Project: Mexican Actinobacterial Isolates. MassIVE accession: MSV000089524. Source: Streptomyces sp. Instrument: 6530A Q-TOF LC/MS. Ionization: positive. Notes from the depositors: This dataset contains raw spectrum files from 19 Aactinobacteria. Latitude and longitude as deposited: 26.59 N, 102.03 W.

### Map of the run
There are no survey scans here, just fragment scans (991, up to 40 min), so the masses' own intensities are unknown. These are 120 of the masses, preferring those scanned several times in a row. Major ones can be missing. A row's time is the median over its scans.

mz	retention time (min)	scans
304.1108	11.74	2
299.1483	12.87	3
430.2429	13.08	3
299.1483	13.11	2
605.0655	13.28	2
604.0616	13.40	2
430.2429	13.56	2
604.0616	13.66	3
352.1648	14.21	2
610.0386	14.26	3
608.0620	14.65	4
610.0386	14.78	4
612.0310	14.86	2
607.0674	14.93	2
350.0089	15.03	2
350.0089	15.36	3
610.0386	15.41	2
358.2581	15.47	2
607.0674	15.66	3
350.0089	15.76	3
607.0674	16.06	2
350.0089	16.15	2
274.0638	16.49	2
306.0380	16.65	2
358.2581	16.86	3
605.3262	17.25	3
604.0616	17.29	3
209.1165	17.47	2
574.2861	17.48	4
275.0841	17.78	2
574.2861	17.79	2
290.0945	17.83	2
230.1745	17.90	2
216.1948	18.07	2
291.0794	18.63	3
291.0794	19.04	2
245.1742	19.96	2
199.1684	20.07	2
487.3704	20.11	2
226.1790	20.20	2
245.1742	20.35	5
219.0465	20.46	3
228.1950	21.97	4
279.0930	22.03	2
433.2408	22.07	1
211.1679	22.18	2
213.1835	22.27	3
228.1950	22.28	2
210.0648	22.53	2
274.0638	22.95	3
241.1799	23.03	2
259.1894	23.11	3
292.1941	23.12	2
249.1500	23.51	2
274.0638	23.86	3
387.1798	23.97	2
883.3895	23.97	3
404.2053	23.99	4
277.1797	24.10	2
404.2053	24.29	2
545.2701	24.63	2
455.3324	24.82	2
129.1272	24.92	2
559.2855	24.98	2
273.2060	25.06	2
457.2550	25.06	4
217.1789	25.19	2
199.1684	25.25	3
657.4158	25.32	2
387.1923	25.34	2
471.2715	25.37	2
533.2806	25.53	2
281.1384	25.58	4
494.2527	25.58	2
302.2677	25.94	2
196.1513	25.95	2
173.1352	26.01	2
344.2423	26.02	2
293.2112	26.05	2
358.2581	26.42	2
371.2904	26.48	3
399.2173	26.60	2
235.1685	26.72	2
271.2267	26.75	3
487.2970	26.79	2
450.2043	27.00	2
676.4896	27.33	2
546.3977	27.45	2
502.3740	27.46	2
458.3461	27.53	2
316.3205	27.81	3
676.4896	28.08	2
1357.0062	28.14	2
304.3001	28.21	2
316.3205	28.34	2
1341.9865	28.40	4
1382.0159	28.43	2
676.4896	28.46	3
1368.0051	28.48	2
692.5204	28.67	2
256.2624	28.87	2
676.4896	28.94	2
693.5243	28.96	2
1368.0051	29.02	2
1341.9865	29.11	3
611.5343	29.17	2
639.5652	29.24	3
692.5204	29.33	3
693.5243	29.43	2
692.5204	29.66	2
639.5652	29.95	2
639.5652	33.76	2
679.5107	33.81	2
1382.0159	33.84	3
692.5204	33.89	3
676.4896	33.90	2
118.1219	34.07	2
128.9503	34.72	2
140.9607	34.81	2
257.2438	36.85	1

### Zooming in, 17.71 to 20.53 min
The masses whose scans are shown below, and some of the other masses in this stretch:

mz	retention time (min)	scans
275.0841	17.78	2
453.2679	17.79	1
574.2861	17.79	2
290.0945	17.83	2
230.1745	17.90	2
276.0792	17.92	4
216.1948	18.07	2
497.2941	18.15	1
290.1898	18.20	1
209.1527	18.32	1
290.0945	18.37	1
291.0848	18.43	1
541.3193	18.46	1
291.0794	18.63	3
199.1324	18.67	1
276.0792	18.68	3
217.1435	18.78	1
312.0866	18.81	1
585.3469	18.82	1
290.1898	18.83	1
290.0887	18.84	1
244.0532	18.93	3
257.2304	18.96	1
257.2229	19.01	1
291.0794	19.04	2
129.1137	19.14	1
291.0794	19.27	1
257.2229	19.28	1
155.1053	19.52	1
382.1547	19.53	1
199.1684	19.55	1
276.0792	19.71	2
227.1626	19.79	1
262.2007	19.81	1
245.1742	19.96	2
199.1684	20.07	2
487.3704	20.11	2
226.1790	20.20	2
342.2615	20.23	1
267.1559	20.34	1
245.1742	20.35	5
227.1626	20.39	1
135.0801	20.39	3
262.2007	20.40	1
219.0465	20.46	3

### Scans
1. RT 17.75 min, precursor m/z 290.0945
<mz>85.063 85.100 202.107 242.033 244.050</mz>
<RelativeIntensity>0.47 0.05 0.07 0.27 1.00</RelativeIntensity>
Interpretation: Ion C12H13ClN7+; neutral C12H12ClN7, RDBE 10; structure open.
Annotated peaks:
- 202.107 = C10H12N5+ (C2HClN2 lost)

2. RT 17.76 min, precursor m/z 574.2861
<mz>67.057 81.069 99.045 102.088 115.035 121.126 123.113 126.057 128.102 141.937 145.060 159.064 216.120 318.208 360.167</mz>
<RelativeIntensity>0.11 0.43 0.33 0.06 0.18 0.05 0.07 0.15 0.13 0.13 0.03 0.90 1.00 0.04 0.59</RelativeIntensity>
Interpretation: Tentative composition C27H44NO12+. Estimated probability 0.78.
Annotated peaks:
- 360.167 = C16H26NO8+
- 318.208 = C19H28NO3+
- 216.120 = C10H18NO4+
- 159.064 = C7H11O4+
- 99.045 = C5H7O2+
- 81.069 = C6H9+

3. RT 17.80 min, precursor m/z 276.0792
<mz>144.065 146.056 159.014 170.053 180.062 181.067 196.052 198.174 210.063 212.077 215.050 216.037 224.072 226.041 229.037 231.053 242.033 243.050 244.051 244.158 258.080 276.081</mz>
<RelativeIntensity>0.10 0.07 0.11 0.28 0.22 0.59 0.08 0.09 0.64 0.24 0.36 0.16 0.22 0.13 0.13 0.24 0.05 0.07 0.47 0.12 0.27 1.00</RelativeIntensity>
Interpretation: Tentative composition C13H14N3O2S+. Estimated probability 0.74.
Annotated peaks:
- 276.081 = C13H14N3O2S+ (precursor)
- 244.051 = C12H10N3OS+ (CH4O lost)
- 226.041 = C12H8N3S+
- 181.067 = C10H13OS+ (C3HN3O lost)

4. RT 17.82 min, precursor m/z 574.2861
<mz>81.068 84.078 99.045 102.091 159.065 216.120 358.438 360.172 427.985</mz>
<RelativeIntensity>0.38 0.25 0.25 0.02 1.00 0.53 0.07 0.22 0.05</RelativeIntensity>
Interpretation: Tentative composition C27H44NO12+. Estimated probability 0.78.
Annotated peaks:
- 159.065 = C7H11O4+
- 99.045 = C5H7O2+
- 81.068 = C6H9+

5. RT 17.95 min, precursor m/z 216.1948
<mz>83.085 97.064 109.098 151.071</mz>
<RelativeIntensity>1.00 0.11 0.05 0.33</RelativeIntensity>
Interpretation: Tentative composition C12H26NO2+. Estimated probability 0.68.
Annotated peaks:
- 97.064 = C6H9O+
- 83.085 = C6H11+

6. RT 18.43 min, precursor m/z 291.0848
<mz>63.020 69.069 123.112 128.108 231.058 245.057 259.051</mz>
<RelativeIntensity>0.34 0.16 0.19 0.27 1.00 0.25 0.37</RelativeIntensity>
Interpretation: By mass alone: 128.108 C7H14NO+, 69.069 C5H9+.

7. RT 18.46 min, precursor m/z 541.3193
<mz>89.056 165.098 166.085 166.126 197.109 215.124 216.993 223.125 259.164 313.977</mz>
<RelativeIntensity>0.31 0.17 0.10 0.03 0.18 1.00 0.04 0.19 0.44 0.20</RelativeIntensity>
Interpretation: Tentative composition C25H49O12+. This scan alone may not settle the call. Much of the strong signal is not assigned to this ion.

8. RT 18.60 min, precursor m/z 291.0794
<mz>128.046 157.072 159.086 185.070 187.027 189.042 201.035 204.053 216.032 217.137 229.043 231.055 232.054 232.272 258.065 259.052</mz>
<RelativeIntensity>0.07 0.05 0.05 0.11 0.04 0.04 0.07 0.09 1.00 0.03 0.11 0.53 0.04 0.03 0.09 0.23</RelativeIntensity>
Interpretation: Precursor loses CH4O to 259.052, C2H4O2 to 231.055.

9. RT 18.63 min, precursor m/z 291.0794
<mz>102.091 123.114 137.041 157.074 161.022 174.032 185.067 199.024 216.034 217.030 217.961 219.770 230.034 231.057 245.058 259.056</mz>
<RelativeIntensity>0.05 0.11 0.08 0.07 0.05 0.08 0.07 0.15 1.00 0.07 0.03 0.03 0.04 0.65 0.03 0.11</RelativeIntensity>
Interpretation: Likely formula C14H14N2O3S ([M+H]+, ion C14H15N2O3S+). Estimated probability 0.92.
Annotated peaks:
- 259.056 = C13H11N2O2S+ (CH4O lost)
- 231.057 = C12H11N2OS+ (C2H4O2 lost)
- 217.030 = C12H9O2S+ (C2H6N2O lost)
- 161.022 = C9H5O3+
- 157.074 = C10H9N2+
- 137.041 = C8H9S+

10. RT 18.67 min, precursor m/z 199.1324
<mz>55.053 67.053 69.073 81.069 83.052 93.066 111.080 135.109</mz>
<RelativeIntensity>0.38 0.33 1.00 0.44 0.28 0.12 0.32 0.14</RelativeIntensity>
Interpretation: Likely formula C11H18O3 ([M+H]+, ion C11H19O3+). Much of the strong signal is not assigned to this ion.

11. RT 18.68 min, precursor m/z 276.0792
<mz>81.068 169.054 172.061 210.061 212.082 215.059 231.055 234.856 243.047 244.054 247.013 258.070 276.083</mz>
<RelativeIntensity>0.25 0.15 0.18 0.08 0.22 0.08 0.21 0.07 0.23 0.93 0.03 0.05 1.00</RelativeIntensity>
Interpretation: [M+H]+ of C13H13N3O2S. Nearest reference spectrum Collismycin A, COc1cc(-c2ccccn2)nc(C=NO)c1SC; the fit is partial, so an isomer is as likely. Belongs to Pyridines and derivatives.
Annotated peaks:
- 258.070 = C13H12N3OS+ (H2O lost)
- 244.054 = C12H10N3OS+ (CH4O lost)
- 212.082 = C12H10N3O+ (CH4OS lost)

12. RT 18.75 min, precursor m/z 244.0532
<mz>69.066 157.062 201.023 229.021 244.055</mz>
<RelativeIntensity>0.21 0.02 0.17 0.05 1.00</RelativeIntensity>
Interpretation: Tentative composition C12H10N3OS+. May be an in-source fragment.

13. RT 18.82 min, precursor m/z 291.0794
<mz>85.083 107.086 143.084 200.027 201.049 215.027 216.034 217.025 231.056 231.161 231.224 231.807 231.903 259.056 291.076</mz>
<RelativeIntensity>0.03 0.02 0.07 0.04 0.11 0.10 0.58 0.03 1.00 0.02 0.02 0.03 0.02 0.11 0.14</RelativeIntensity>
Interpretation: Likely formula C14H14N2O3S ([M+H]+, ion C14H15N2O3S+). Estimated probability 0.94.
Annotated peaks:
- 291.076 = C14H15N2O3S+ (precursor)
- 259.056 = C13H11N2O2S+ (CH4O lost)
- 231.056 = C12H11N2OS+ (C2H4O2 lost)
- 215.027 = C11H7N2OS+ (C3H8O2 lost)
- 201.049 = C11H9N2S+ (C3H6O3 lost)
- 143.084 = C11H11+

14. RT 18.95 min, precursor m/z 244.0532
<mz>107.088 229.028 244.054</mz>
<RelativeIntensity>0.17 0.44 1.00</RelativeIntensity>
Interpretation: Tentative composition C12H10N3OS+. May be an in-source fragment. Estimated probability 0.70.

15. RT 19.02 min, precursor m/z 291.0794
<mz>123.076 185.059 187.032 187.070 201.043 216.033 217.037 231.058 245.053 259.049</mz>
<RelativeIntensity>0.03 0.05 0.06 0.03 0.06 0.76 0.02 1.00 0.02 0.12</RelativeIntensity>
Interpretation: Likely formula C14H14N2O3S ([M+H]+, ion C14H15N2O3S+). Estimated probability 0.95.
Annotated peaks:
- 231.058 = C12H11N2OS+ (C2H4O2 lost)
- 187.032 = C10H7N2S+
- 185.059 = C12H9O2+

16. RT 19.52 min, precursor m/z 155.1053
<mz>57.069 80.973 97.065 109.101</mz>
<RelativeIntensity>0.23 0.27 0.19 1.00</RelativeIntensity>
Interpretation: Likely formula C9H14O2 ([M+H]+, ion C9H15O2+). This scan alone may not settle the call. Estimated probability 0.71.
Annotated peaks:
- 109.101 = C8H13+ (CH2O2 lost)
- 97.065 = C6H9O+ (C3H6O lost)
- 57.069 = C4H9+ (C5H6O2 lost)

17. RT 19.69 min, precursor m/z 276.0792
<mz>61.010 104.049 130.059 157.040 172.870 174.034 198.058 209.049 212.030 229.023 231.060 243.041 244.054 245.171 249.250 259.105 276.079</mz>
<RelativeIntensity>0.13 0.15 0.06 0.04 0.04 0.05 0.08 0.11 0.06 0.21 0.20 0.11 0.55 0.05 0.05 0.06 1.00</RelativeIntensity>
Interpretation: [M+H]+ of C13H13N3O2S, probably Collismycin A, COc1cc(-c2ccccn2)nc(C=NO)c1SC. This scan alone may not settle the call. Estimated probability 0.74.
Possible structures for C13H13N3O2S [M+H]+ (probability):
- Collismycin A, COc1cc(-c2ccccn2)nc(C=NO)c1SC: 74%
- something else: 26%
Annotated peaks:
- 276.079 = C13H14N3O2S+ (precursor)
- 244.054 = C12H10N3OS+ (CH4O lost)
- 231.060 = C12H11N2OS+ (CH3NO lost)
- 198.058 = C9H12NO2S+ (C4H2N2 lost)
- 157.040 = C9H5N2O+
- 130.059 = C4H8N3O2+
- 104.049 = C7H6N+
- 61.010 = C2H5S+

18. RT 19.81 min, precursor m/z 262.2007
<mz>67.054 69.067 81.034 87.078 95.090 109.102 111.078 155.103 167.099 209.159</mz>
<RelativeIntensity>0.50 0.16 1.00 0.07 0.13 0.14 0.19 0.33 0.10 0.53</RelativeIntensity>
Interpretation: Tentative composition C13H28NO4+. Estimated probability 0.58.
Possible structures for C13H24O4 [M+NH4]+ (probability):
- Brassylic acid, O=C(O)CCCCCCCCCCCC(=O)O: 29%
- something else: 71%
Annotated peaks:
- 109.102 = C8H13+
- 81.034 = C5H5O+
- 67.054 = C5H7+

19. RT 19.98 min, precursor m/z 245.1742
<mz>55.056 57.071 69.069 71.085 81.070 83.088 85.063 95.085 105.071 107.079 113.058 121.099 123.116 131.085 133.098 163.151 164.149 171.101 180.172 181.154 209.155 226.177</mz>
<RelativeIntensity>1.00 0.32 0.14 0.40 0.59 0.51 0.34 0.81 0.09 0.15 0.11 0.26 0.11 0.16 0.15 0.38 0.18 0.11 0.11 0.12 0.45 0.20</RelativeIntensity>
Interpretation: Likely formula C13H24O4 ([M+H]+, ion C13H25O4+). Estimated probability 0.79. Likely class: Fatty Acyls.
Possible structures for C13H24O4 [M+H]+ (probability):
- Brassylic acid, O=C(O)CCCCCCCCCCCC(=O)O: 9%
- something else: 91%
Annotated peaks:
- 209.155 = C13H21O2+ (2 H2O lost)
- 171.101 = C9H15O3+ (C4H10O lost)
- 131.085 = C10H11+
- 123.116 = C9H15+
- 113.058 = C6H9O2+
- 105.071 = C8H9+
- 95.085 = C7H11+
- 85.063 = C5H9O+
- 81.070 = C6H9+
- 71.085 = C5H11+
- 69.069 = C5H9+
- 57.071 = C4H9+
- 55.056 = C4H7+

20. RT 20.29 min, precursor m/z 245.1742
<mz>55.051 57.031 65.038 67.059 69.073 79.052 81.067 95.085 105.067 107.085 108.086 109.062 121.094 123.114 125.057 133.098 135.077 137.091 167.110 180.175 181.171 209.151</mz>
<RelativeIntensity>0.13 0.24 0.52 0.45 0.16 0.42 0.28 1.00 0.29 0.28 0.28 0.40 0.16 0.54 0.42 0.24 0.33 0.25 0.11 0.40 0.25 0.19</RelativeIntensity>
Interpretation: Composition C13H25O4+; not identified further. This scan alone may not settle the call. Much of the strong signal is not assigned to this ion.

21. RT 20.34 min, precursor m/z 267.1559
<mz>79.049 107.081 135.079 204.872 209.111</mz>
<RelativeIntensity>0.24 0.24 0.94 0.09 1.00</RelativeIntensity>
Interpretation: Tentative composition C13H24NaO4+. This ion alone may not settle the call. Much of the strong signal is not assigned to this ion.

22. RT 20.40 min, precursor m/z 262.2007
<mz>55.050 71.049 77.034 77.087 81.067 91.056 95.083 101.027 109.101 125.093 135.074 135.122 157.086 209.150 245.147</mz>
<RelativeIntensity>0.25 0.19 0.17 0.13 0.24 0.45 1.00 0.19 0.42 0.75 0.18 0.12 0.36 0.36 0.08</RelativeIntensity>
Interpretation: Tentative composition C13H28NO4+. This ion alone may not settle the call. Much of the strong signal is not assigned to this ion.

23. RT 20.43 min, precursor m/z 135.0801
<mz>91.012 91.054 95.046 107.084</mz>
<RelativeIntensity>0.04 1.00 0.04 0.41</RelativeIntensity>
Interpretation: Likely formula C9H10O ([M+H]+, ion C9H11O+). Estimated probability 0.97.
Possible structures for C9H10O [M+H]+ (probability):
- 2,4-Dimethylbenzaldehyde, Cc1ccc(C=O)c(C)c1: 13%
- 3,4-Dimethylbenzaldehyde, Cc1ccc(C=O)cc1C: 8%
- 3,5-Dimethylbenzaldehyde, Cc1cc(C)cc(C=O)c1: 4%
- 2,3-Dimethylbenzaldehyde, Cc1cccc(C=O)c1C: 3%
- something else: 72%
Annotated peaks:
- 107.084 = C8H11+ (CO lost)
- 91.054 = C7H7+ (C2H4O lost)

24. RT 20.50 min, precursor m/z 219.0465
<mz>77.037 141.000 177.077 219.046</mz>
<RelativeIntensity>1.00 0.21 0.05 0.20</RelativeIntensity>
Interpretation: C12H10O2S, seen as [M+H]+; assigned to Diphenylsulfone, O=S(=O)(c1ccccc1)c1ccccc1. Estimated probability 0.92. Likely class: Benzene and substituted derivatives.
Possible structures for C12H10O2S [M+H]+ (probability):
- Diphenylsulfone, O=S(=O)(c1ccccc1)c1ccccc1: 92%
- something else: 8%
Annotated peaks:
- 219.046 = C12H11O2S+ (precursor)
- 141.000 = C6H5O2S+ (piece *S(=O)(=O)c1ccccc1)
- 77.037 = C6H5+ phenyl

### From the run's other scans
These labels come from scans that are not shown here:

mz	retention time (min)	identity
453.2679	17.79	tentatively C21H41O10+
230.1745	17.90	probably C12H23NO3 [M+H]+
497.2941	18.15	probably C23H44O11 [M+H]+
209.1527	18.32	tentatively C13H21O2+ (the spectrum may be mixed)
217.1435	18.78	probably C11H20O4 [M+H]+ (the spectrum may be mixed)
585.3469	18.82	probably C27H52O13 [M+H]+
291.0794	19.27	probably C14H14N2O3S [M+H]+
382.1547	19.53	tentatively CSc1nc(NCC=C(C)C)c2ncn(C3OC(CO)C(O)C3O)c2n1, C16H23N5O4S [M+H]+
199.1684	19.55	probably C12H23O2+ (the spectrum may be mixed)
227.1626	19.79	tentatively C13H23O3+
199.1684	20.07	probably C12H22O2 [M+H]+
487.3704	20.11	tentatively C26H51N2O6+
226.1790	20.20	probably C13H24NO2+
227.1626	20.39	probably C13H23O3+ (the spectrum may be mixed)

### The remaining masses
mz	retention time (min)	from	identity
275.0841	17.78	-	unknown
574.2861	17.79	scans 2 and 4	tentatively C27H44NO12+
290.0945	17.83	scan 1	C12H13ClN7+
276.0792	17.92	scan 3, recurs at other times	tentatively C13H14N3O2S+ (perhaps background, or a peak's tail)
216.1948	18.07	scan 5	tentatively C12H26NO2+
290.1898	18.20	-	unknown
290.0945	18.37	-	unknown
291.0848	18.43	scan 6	unknown
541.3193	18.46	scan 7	tentatively C25H49O12+ (the spectrum may be mixed)
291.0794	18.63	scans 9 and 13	probably C14H14N2O3S [M+H]+
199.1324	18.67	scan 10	probably C11H18O3 [M+H]+ (the spectrum may be mixed)
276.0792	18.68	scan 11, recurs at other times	tentatively Collismycin A or an isomer, C13H13N3O2S [M+H]+ (perhaps background, or a peak's tail)
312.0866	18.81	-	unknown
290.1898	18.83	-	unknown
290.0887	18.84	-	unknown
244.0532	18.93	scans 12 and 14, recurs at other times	tentatively C12H10N3OS+ (perhaps background, or a peak's tail)
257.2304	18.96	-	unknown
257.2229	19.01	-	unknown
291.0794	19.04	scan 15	probably C14H14N2O3S [M+H]+
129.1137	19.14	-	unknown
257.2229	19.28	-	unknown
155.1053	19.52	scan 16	probably C9H14O2 [M+H]+
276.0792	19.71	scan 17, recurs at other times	likely Collismycin A, C13H13N3O2S [M+H]+ (perhaps background, or a peak's tail)
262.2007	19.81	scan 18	tentatively C13H28NO4+
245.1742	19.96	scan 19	probably C13H24O4 [M+H]+
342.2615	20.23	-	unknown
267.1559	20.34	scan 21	tentatively C13H24NaO4+ (the spectrum may be mixed)
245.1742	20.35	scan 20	probably C13H25O4+ (the spectrum may be mixed)
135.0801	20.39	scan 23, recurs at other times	probably C9H10O [M+H]+ (perhaps background, or a peak's tail)
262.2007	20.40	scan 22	tentatively C13H28NO4+ (the spectrum may be mixed)
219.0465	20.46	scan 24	Diphenylsulfone, C12H10O2S [M+H]+, usually a lab contaminant